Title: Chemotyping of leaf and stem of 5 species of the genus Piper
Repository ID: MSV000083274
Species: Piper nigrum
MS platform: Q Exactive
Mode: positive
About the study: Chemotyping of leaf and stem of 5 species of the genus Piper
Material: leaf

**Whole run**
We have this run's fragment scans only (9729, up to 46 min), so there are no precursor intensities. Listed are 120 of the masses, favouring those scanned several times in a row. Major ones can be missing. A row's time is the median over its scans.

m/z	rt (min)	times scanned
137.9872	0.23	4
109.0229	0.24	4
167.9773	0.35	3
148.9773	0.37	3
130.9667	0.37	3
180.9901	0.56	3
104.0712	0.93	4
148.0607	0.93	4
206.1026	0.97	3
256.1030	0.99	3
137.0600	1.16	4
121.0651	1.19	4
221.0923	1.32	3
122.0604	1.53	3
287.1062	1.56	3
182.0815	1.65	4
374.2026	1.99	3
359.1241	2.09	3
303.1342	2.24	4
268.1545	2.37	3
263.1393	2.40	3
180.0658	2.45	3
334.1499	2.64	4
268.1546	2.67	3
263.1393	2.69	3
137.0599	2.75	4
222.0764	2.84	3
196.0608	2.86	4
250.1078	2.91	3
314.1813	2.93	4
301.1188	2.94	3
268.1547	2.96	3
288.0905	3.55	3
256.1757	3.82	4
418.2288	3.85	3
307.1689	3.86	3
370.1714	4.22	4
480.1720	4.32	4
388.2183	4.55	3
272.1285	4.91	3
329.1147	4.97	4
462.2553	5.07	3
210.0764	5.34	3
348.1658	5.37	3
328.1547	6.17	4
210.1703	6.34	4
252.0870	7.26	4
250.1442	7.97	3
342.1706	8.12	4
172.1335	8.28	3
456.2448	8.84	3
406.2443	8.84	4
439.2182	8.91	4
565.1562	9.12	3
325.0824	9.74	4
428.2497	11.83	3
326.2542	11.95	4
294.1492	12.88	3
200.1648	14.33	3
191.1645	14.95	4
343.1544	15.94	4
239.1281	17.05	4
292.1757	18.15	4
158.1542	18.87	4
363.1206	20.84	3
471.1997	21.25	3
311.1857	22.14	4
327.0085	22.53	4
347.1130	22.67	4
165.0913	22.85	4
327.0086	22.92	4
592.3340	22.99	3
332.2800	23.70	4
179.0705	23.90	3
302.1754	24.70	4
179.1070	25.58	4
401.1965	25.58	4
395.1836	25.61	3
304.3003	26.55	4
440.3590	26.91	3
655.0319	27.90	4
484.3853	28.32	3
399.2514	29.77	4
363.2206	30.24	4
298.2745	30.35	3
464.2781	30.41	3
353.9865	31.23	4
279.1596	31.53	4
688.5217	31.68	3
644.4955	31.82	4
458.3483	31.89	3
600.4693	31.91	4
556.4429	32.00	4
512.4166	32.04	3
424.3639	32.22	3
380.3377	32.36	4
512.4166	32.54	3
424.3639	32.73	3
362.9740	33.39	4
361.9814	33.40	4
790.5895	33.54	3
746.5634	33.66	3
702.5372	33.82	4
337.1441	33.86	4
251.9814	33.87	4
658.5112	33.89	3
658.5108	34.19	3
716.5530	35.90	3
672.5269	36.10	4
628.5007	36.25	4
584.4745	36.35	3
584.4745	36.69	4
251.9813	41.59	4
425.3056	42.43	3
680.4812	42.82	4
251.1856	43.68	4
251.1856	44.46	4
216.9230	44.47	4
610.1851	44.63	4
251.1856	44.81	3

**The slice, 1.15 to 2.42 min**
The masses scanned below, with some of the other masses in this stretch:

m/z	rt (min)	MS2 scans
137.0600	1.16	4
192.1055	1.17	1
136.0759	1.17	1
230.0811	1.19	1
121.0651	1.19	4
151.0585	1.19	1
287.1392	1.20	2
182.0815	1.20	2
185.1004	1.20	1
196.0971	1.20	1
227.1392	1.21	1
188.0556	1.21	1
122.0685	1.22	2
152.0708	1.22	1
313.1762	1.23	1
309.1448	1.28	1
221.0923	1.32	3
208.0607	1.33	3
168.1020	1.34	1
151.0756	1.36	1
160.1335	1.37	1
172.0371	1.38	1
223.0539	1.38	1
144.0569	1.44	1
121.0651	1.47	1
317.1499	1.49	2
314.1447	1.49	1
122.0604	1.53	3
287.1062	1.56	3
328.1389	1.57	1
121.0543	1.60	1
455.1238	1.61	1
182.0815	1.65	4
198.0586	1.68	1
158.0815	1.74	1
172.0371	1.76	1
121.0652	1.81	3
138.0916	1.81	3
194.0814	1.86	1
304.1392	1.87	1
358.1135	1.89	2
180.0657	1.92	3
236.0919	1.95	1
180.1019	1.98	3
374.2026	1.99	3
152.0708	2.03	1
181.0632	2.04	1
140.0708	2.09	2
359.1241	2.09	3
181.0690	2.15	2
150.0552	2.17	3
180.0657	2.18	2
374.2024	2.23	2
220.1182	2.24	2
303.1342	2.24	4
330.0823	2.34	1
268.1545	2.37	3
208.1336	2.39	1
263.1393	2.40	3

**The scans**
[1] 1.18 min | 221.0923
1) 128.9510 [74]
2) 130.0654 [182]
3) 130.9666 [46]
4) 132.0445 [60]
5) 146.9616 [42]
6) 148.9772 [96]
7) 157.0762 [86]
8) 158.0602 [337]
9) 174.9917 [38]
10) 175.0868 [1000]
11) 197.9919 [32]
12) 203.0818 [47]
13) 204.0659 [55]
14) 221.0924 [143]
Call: [M+H]+ of C11H12N2O3; best candidate, uncertain: Oxindolylalanine, NC(CC1C(=O)Nc2ccccc21)C(=O)O.
Chance of each structure for C11H12N2O3 [M+H]+: Oxindolylalanine, NC(CC1C(=O)Nc2ccccc21)C(=O)O 0.63 | O=C(O)C1CC2c3ccccc3NOC2N1 0.04 | 2-(3-amino-2-oxo-3,4-dihydro-1H-quinolin-4-yl)acetic acid, NC1C(=O)Nc2ccccc2C1CC(=O)O 0.04 | O=C(O)C1CC2(O)c3ccccc3NC2N1 0.03 | none of these 0.26
Peak formulas, by exact mass: 130.0654 = C9H8N+ (C2H5NO3 lost) | 132.0445 = C8H6NO+ (C3H7NO2 lost) | 157.0762 = C10H9N2+ (CH2O2 + H2O lost) | 158.0602 = C10H8NO+ (CH5NO2 lost) | 175.0868 = C10H11N2O+ (CH2O2 lost) | 203.0818 = C11H11N2O2+ (H2O lost) | 204.0659 = C11H10NO3+ (NH3 lost) | 221.0924 = C11H13N2O3+ (precursor)

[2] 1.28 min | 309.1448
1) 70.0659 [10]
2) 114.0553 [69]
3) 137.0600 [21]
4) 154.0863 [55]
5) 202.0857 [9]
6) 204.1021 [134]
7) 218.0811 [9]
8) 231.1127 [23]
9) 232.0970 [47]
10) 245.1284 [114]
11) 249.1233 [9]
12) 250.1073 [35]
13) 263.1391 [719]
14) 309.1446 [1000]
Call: Likely formula C15H20N2O5 ([M+H]+, ion C15H21N2O5+).
Peak formulas, by exact mass: 114.0553 = C5H8NO2+ (C10H13NO3 lost) | 154.0863 = C8H12NO2+ (C7H9NO3 lost) | 204.1021 = C12H14NO2+ (C3H7NO3 lost) | 232.0970 = C13H14NO3+ (C2H7NO2 lost) | 245.1284 = C14H17N2O2+ (CH2O2 + H2O lost) | 250.1073 = C13H16NO4+ (C2H5NO lost) | 263.1391 = C14H19N2O3+ (CH2O2 lost) | 309.1446 = C15H21N2O5+ (precursor)

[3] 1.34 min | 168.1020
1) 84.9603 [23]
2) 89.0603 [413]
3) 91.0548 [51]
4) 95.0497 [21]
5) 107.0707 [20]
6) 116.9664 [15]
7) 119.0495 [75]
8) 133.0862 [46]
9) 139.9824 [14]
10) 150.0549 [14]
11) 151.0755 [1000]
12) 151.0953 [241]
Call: The ion is C9H14NO2+.
Peak formulas, by exact mass: 91.0548 = C7H7+ (C2H7NO2 lost) | 119.0495 = C8H7O+ | 151.0755 = C9H11O2+ (NH3 lost)

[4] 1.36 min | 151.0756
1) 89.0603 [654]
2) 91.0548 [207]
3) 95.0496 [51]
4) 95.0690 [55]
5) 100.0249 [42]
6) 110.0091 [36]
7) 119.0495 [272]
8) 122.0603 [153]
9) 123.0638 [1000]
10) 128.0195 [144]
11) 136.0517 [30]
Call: The ion is C9H11O2+.

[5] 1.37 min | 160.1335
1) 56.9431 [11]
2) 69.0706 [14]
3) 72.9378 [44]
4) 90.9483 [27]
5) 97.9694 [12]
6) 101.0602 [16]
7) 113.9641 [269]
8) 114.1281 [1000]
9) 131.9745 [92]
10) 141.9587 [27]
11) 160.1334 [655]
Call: The ion is C8H18NO2+.
Peak formulas, by exact mass: 114.1281 = C7H16N+ (CH2O2 lost) | 160.1334 = C8H18NO2+ (precursor)

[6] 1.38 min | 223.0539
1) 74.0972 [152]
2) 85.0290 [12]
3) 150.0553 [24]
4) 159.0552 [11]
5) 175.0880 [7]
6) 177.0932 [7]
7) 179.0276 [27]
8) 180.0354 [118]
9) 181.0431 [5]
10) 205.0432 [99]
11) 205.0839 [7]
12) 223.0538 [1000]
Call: Precursor loses H2O to 205.0432. By mass alone: 159.0552 C9H7N2O+, 85.0290 C4H5O2+.

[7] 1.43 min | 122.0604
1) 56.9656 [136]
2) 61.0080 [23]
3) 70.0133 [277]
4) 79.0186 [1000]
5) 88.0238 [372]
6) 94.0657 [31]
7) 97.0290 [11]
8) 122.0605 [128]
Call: Tentative composition C7H8NO+. This spectrum alone may not be enough to confirm it.
Peak formulas, by exact mass: 79.0186 = C5H3O+ (C2H5N lost) | 122.0605 = C7H8NO+ (precursor)

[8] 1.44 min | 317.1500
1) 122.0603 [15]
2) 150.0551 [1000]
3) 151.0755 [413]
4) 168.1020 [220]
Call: Likely formula C17H20N2O4 ([M+H]+, ion C17H21N2O4+).
Peak formulas, by exact mass: 150.0551 = C8H8NO2+ (C9H13NO2 lost) | 151.0755 = C9H11O2+ (C8H10N2O2 lost) | 168.1020 = C9H14NO2+ (C8H7NO2 lost)

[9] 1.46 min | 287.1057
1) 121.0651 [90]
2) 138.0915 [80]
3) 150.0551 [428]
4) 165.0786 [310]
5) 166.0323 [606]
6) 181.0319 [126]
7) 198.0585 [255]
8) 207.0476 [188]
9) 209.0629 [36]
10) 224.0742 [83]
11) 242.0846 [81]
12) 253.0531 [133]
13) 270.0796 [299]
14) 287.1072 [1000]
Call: Likely formula C12H18N2O4S ([M+H]+, ion C12H19N2O4S+).
Peak formulas, by exact mass: 121.0651 = C8H9O+ (C4H10N2O3S lost) | 138.0915 = C8H12NO+ (C4H7NO3S lost) | 150.0551 = C8H8NO2+ (C4H11NO2S lost) | 165.0786 = C9H11NO2+• | 166.0323 = C8H8NOS+ (C4H11NO3 lost) | 181.0319 = C9H9O2S+ (C3H10N2O2 lost) | 198.0585 = C9H12NO2S+ (C3H7NO2 lost) | 207.0476 = C11H11O2S+ | 209.0629 = C11H13O2S+ (CH6N2O2 lost) | 224.0742 = C11H14NO2S+ (CH5NO2 lost) | 242.0846 = C11H16NO3S+ (CH3NO lost) | 270.0796 = C12H16NO4S+ (NH3 lost) | 287.1072 = C12H19N2O4S+ (precursor)

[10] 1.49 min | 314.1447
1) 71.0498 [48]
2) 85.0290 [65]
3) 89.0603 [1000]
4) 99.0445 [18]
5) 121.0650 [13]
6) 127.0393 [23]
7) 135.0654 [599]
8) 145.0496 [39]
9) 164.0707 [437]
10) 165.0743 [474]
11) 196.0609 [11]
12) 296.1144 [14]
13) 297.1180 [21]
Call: The ion is C11H24NO9+.
Peak formulas, by exact mass: 71.0498 = C4H7O+ | 85.0290 = C4H5O2+ | 89.0603 = C4H9O2+ | 135.0654 = C5H11O4+ (C6H13NO5 lost) | 164.0707 = C9H10NO2+

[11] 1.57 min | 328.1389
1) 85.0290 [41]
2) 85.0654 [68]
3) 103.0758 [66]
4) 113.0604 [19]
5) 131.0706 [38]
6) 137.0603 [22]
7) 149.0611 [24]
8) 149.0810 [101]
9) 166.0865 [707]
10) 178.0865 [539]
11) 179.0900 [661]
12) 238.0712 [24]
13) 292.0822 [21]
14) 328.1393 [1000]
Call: Precursor loses C6H10O5 to 166.0865. By mass alone: 149.0810 C6H13O4+, 131.0706 C6H11O3+, 103.0758 C5H11O2+, 85.0654 C5H9O+, 85.0290 C4H5O2+.

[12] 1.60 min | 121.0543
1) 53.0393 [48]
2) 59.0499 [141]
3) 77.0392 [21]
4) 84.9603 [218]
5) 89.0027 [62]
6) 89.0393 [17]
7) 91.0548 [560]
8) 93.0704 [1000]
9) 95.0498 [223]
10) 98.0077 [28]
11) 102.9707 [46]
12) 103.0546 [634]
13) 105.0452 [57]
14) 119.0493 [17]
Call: By mass alone: 91.0548 C7H7+. Commonly read as 91.0548 (benzyl or tropylium), though other structures fit.

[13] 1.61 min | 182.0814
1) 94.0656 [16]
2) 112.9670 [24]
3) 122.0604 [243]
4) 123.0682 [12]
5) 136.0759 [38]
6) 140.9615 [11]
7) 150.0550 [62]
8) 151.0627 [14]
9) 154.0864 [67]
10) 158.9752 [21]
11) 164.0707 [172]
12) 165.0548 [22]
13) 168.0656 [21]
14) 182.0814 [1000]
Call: Likely formula C9H11NO3 ([M+H]+, ion C9H12NO3+).
Peak formulas, by exact mass: 94.0656 = C6H8N+ (C3H4O3 lost) | 122.0604 = C7H8NO+ (C2H4O2 lost) | 136.0759 = C8H10NO+ (CH2O2 lost) | 150.0550 = C8H8NO2+ (CH4O lost) | 154.0864 = C8H12NO2+ (CO lost) | 164.0707 = C9H10NO2+ (H2O lost) | 165.0548 = C9H9O3+ (NH3 lost) | 168.0656 = C8H10NO3+ (CH2 lost) | 182.0814 = C9H12NO3+ (precursor)

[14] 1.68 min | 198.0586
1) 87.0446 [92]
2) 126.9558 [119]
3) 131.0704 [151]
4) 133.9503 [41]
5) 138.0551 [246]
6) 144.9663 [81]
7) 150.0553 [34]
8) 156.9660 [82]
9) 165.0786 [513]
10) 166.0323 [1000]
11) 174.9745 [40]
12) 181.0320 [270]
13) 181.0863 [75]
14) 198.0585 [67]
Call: Likely formula C9H11NO2S ([M+H]+, ion C9H12NO2S+).
Peak formulas, by exact mass: 87.0446 = C4H7O2+ (C5H5NS lost) | 138.0551 = C7H8NO2+ (C2H4S lost) | 165.0786 = C9H11NO2+• | 166.0323 = C8H8NOS+ (CH4O lost) | 181.0320 = C9H9O2S+ (NH3 lost) | 198.0585 = C9H12NO2S+ (precursor)

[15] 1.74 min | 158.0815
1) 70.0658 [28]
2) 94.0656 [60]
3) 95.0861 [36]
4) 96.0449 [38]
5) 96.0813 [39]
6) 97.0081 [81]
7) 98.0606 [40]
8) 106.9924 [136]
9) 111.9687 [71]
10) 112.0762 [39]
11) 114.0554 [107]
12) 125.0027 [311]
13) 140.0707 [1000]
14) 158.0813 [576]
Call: The ion is C7H12NO3+.
Chance of each structure for C7H11NO3 [M+H]+: 3-(5-oxopyrrolidin-2-yl)propanoic acid, O=C(O)CCC1CCC(=O)N1 0.28 | 2-methyl-6-oxopiperidine-3-carboxylic acid, CC1NC(=O)CCC1C(=O)O 0.04 | none of these 0.68
Peak formulas, by exact mass: 94.0656 = C6H8N+ (CH2O2 + H2O lost) | 114.0554 = C5H8NO2+ (C2H4O lost) | 140.0707 = C7H10NO2+ (H2O lost) | 158.0813 = C7H12NO3+ (precursor)

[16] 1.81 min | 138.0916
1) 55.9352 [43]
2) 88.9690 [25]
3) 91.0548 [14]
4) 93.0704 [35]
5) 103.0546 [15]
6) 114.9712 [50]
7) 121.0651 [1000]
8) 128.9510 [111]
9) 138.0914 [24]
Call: The ion is C8H12NO+.
Peak formulas, by exact mass: 121.0651 = C8H9O+ (NH3 lost) | 138.0914 = C8H12NO+ (precursor)

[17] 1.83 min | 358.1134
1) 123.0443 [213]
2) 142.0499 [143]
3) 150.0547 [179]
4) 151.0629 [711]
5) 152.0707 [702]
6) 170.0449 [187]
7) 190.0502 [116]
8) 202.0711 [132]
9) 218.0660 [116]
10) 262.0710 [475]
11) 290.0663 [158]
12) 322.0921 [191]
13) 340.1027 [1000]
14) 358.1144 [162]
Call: Likely formula C15H19NO9 ([M+H]+, ion C15H20NO9+).
Peak formulas, by exact mass: 123.0443 = C7H7O2+ | 142.0499 = C6H8NO3+ | 150.0547 = C8H8NO2+ | 151.0629 = C8H9NO2+• | 152.0707 = C8H10NO2+ | 170.0449 = C7H8NO4+ (C8H12O5 lost) | 190.0502 = C10H8NO3+ (C5H12O6 lost) | 202.0711 = C8H12NO5+ (C7H8O4 lost) | 218.0660 = C8H12NO6+ (C7H8O3 lost) | 262.0710 = C13H12NO5+ | 290.0663 = C14H12NO6+ | 322.0921 = C15H16NO7+ (2 H2O lost) | 340.1027 = C15H18NO8+ (H2O lost) | 358.1144 = C15H20NO9+ (precursor)

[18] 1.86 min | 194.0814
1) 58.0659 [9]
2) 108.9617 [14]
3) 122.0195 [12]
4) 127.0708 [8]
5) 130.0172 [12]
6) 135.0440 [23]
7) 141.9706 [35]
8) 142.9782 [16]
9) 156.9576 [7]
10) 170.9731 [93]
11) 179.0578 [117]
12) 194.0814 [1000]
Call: Likely formula C10H11NO3 ([M+H]+, ion C10H12NO3+).

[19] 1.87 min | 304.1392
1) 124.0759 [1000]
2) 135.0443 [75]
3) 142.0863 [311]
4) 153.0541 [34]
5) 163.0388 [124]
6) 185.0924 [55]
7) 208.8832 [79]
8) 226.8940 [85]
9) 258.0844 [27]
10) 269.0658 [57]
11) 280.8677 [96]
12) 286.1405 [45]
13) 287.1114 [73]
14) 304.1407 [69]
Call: Likely formula C13H21NO7 ([M+H]+, ion C13H22NO7+).
Peak formulas, by exact mass: 124.0759 = C7H10NO+ (C6H12O6 lost) | 135.0443 = C8H7O2+ | 142.0863 = C7H12NO2+ (C6H10O5 lost) | 163.0388 = C9H7O3+ | 304.1407 = C13H22NO7+ (precursor)

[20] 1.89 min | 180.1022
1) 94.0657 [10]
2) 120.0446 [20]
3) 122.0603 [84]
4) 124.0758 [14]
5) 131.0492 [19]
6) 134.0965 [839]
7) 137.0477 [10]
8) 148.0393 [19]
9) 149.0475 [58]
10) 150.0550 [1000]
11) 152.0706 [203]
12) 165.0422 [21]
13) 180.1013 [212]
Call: Likely formula C10H13NO2 ([M+H]+, ion C10H14NO2+).
Peak formulas, by exact mass: 122.0603 = C7H8NO+ (C3H6O lost) | 134.0965 = C9H12N+ (CH2O2 lost) | 150.0550 = C8H8NO2+ (C2H6 lost) | 152.0706 = C8H10NO2+ (C2H4 lost) | 180.1013 = C10H14NO2+ (precursor)

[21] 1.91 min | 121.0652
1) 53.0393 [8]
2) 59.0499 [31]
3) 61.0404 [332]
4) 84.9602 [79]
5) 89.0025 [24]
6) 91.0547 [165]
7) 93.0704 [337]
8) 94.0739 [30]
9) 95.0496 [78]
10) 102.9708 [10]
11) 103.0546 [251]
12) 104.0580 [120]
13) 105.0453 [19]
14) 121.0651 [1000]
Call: The ion is C8H9O+.
Peak formulas, by exact mass: 91.0547 = C7H7+ (CH2O lost) | 93.0704 = C7H9+ (CO lost) | 95.0496 = C6H7O+ (C2H2 lost) | 103.0546 = C8H7+ (H2O lost) | 121.0651 = C8H9O+ (precursor)

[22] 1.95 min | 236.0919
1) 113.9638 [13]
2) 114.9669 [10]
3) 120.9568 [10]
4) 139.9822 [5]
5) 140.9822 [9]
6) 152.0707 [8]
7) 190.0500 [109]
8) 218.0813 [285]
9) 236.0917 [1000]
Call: Likely formula C12H13NO4 ([M+H]+, ion C12H14NO4+).
Peak formulas, by exact mass: 190.0500 = C10H8NO3+ (C2H6O lost) | 218.0813 = C12H12NO3+ (H2O lost) | 236.0917 = C12H14NO4+ (precursor)

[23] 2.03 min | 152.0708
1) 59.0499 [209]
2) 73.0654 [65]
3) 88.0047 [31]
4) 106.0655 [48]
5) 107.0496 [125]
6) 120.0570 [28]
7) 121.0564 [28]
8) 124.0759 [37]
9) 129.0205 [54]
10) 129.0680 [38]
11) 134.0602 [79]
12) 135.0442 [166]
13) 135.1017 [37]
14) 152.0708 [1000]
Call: The ion is C8H10NO2+.
Peak formulas, by exact mass: 59.0499 = C3H7O+ (C5H3NO lost) | 106.0655 = C7H8N+ (CH2O2 lost) | 107.0496 = C7H7O+ (CH3NO lost) | 124.0759 = C7H10NO+ (CO lost) | 134.0602 = C8H8NO+ (H2O lost) | 135.0442 = C8H7O2+ (NH3 lost) | 152.0708 = C8H10NO2+ (precursor)

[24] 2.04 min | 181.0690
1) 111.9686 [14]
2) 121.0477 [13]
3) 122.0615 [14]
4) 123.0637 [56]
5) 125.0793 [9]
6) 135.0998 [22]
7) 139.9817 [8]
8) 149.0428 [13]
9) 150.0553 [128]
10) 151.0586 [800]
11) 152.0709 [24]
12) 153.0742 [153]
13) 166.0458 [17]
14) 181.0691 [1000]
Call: The ion is C9H10NO3+. What was isolated is the M+1 isotope of that ion.

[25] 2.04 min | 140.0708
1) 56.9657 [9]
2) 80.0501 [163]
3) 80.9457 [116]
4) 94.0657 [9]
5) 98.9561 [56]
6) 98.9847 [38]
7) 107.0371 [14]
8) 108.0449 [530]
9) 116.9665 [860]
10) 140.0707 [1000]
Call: The ion is C7H10NO2+.

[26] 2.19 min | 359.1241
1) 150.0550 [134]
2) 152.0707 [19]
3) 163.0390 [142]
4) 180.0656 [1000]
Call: Tentative composition C18H19N2O6+.
Peak formulas, by exact mass: 150.0550 = C8H8NO2+ | 163.0390 = C9H7O3+ (C9H12N2O3 lost) | 180.0656 = C9H10NO3+ (C9H9NO3 lost)

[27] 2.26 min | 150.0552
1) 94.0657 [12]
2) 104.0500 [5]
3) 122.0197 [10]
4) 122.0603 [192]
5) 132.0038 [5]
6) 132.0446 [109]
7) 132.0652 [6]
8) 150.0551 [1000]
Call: The ion is C8H8NO2+.
Peak formulas, by exact mass: 94.0657 = C6H8N+ (C2O2 lost) | 122.0603 = C7H8NO+ (CO lost) | 132.0446 = C8H6NO+ (H2O lost) | 150.0551 = C8H8NO2+ (precursor)

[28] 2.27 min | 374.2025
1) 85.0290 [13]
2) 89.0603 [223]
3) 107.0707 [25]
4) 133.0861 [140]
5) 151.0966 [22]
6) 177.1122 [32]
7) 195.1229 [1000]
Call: [M+NH4]+ of C14H28O10; a weak lead is OCCOCCOCCOCCOC1OC(CO)C(O)C(O)C1O or something close to it.
Peak formulas, by exact mass: 89.0603 = C4H9O2+ | 133.0861 = C6H13O3+ | 195.1229 = C8H19O5+ (C6H13NO5 lost)

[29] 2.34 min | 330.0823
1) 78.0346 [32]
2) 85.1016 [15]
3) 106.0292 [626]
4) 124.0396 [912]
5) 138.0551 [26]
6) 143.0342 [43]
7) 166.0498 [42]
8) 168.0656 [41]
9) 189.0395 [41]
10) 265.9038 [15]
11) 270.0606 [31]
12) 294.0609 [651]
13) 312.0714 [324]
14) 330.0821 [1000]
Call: Likely formula C13H15NO9 ([M+H]+, ion C13H16NO9+).
Peak formulas, by exact mass: 106.0292 = C6H4NO+ | 124.0396 = C6H6NO2+ | 143.0342 = C6H7O4+ (C7H9NO5 lost) | 166.0498 = C8H8NO3+ (C5H8O6 lost) | 168.0656 = C8H10NO3+ (C5H6O6 lost) | 189.0395 = C7H9O6+ (C6H7NO3 lost) | 294.0609 = C13H12NO7+ (2 H2O lost) | 312.0714 = C13H14NO8+ (H2O lost) | 330.0821 = C13H16NO9+ (precursor)

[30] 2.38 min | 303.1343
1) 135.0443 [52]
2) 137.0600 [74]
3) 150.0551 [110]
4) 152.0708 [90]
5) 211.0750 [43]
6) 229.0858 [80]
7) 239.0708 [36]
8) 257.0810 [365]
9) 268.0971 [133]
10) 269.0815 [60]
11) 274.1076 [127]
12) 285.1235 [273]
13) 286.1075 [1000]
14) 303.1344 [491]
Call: The ion is C16H19N2O4+.
Peak formulas, by exact mass: 135.0443 = C8H7O2+ (C8H12N2O2 lost) | 137.0600 = C8H9O2+ (C8H10N2O2 lost) | 150.0551 = C8H8NO2+ (C8H11NO2 lost) | 152.0708 = C8H10NO2+ (C8H9NO2 lost) | 211.0750 = C14H11O2+ (C2H8N2O2 lost) | 229.0858 = C14H13O3+ (C2H6N2O lost) | 257.0810 = C15H13O4+ (CH6N2 lost) | 268.0971 = C16H14NO3+ (H2O + NH3 lost) | 274.1076 = C15H16NO4+ (CH3N lost) | 285.1235 = C16H17N2O3+ (H2O lost) | 286.1075 = C16H16NO4+ (NH3 lost) | 303.1344 = C16H19N2O4+ (precursor)

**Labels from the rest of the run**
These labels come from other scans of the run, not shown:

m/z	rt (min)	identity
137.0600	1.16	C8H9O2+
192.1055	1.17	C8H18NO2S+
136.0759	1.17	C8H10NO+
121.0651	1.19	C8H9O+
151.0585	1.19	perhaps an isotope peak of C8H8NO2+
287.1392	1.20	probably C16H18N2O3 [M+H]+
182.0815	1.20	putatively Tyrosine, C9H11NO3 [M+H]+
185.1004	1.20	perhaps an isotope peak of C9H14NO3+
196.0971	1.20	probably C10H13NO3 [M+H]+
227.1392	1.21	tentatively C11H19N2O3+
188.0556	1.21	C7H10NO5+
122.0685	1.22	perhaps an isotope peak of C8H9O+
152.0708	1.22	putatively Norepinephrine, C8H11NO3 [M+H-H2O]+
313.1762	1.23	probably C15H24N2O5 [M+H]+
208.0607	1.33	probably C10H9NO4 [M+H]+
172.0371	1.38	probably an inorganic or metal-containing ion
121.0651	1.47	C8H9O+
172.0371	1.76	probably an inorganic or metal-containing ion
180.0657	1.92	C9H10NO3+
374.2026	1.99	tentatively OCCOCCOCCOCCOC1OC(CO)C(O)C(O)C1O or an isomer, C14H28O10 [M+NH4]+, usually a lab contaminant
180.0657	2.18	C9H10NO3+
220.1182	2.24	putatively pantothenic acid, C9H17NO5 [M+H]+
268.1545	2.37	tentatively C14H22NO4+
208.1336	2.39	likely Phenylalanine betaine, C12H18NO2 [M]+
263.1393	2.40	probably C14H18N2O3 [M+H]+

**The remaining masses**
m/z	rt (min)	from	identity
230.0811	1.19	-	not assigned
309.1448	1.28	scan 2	probably C15H20N2O5 [M+H]+
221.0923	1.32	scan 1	tentatively Oxindolylalanine, C11H12N2O3 [M+H]+
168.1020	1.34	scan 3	C9H14NO2+
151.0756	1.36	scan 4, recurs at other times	probably C9H11O2+ (perhaps background, or a peak's tail)
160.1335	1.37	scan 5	C8H18NO2+
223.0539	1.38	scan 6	not assigned
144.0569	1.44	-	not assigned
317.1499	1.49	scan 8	probably C17H20N2O4 [M+H]+
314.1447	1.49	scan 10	C11H24NO9+
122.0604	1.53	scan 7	tentatively C7H8NO+
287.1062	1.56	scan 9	probably C12H18N2O4S [M+H]+
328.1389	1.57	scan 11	not assigned
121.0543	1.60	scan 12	not assigned
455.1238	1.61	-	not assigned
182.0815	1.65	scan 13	probably C9H11NO3 [M+H]+
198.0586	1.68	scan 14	probably C9H11NO2S [M+H]+
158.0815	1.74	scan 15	C7H12NO3+
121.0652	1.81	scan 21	C8H9O+
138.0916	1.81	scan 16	C8H12NO+
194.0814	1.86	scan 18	probably C10H11NO3 [M+H]+
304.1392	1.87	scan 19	probably C13H21NO7 [M+H]+
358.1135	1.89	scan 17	probably C15H19NO9 [M+H]+
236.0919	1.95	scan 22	probably C12H13NO4 [M+H]+
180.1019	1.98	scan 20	probably C10H13NO2 [M+H]+
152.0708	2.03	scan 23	C8H10NO2+
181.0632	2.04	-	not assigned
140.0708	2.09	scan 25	probably C7H10NO2+
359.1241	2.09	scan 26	tentatively C18H19N2O6+
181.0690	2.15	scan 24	perhaps an isotope peak of C9H10NO3+
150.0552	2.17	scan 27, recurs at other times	C8H8NO2+ (perhaps background, or a peak's tail)
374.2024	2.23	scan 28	tentatively OCCOCCOCCOCCOC1OC(CO)C(O)C(O)C1O or an isomer, C14H28O10 [M+NH4]+, usually a lab contaminant
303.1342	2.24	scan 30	C16H19N2O4+
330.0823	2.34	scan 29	probably C13H15NO9 [M+H]+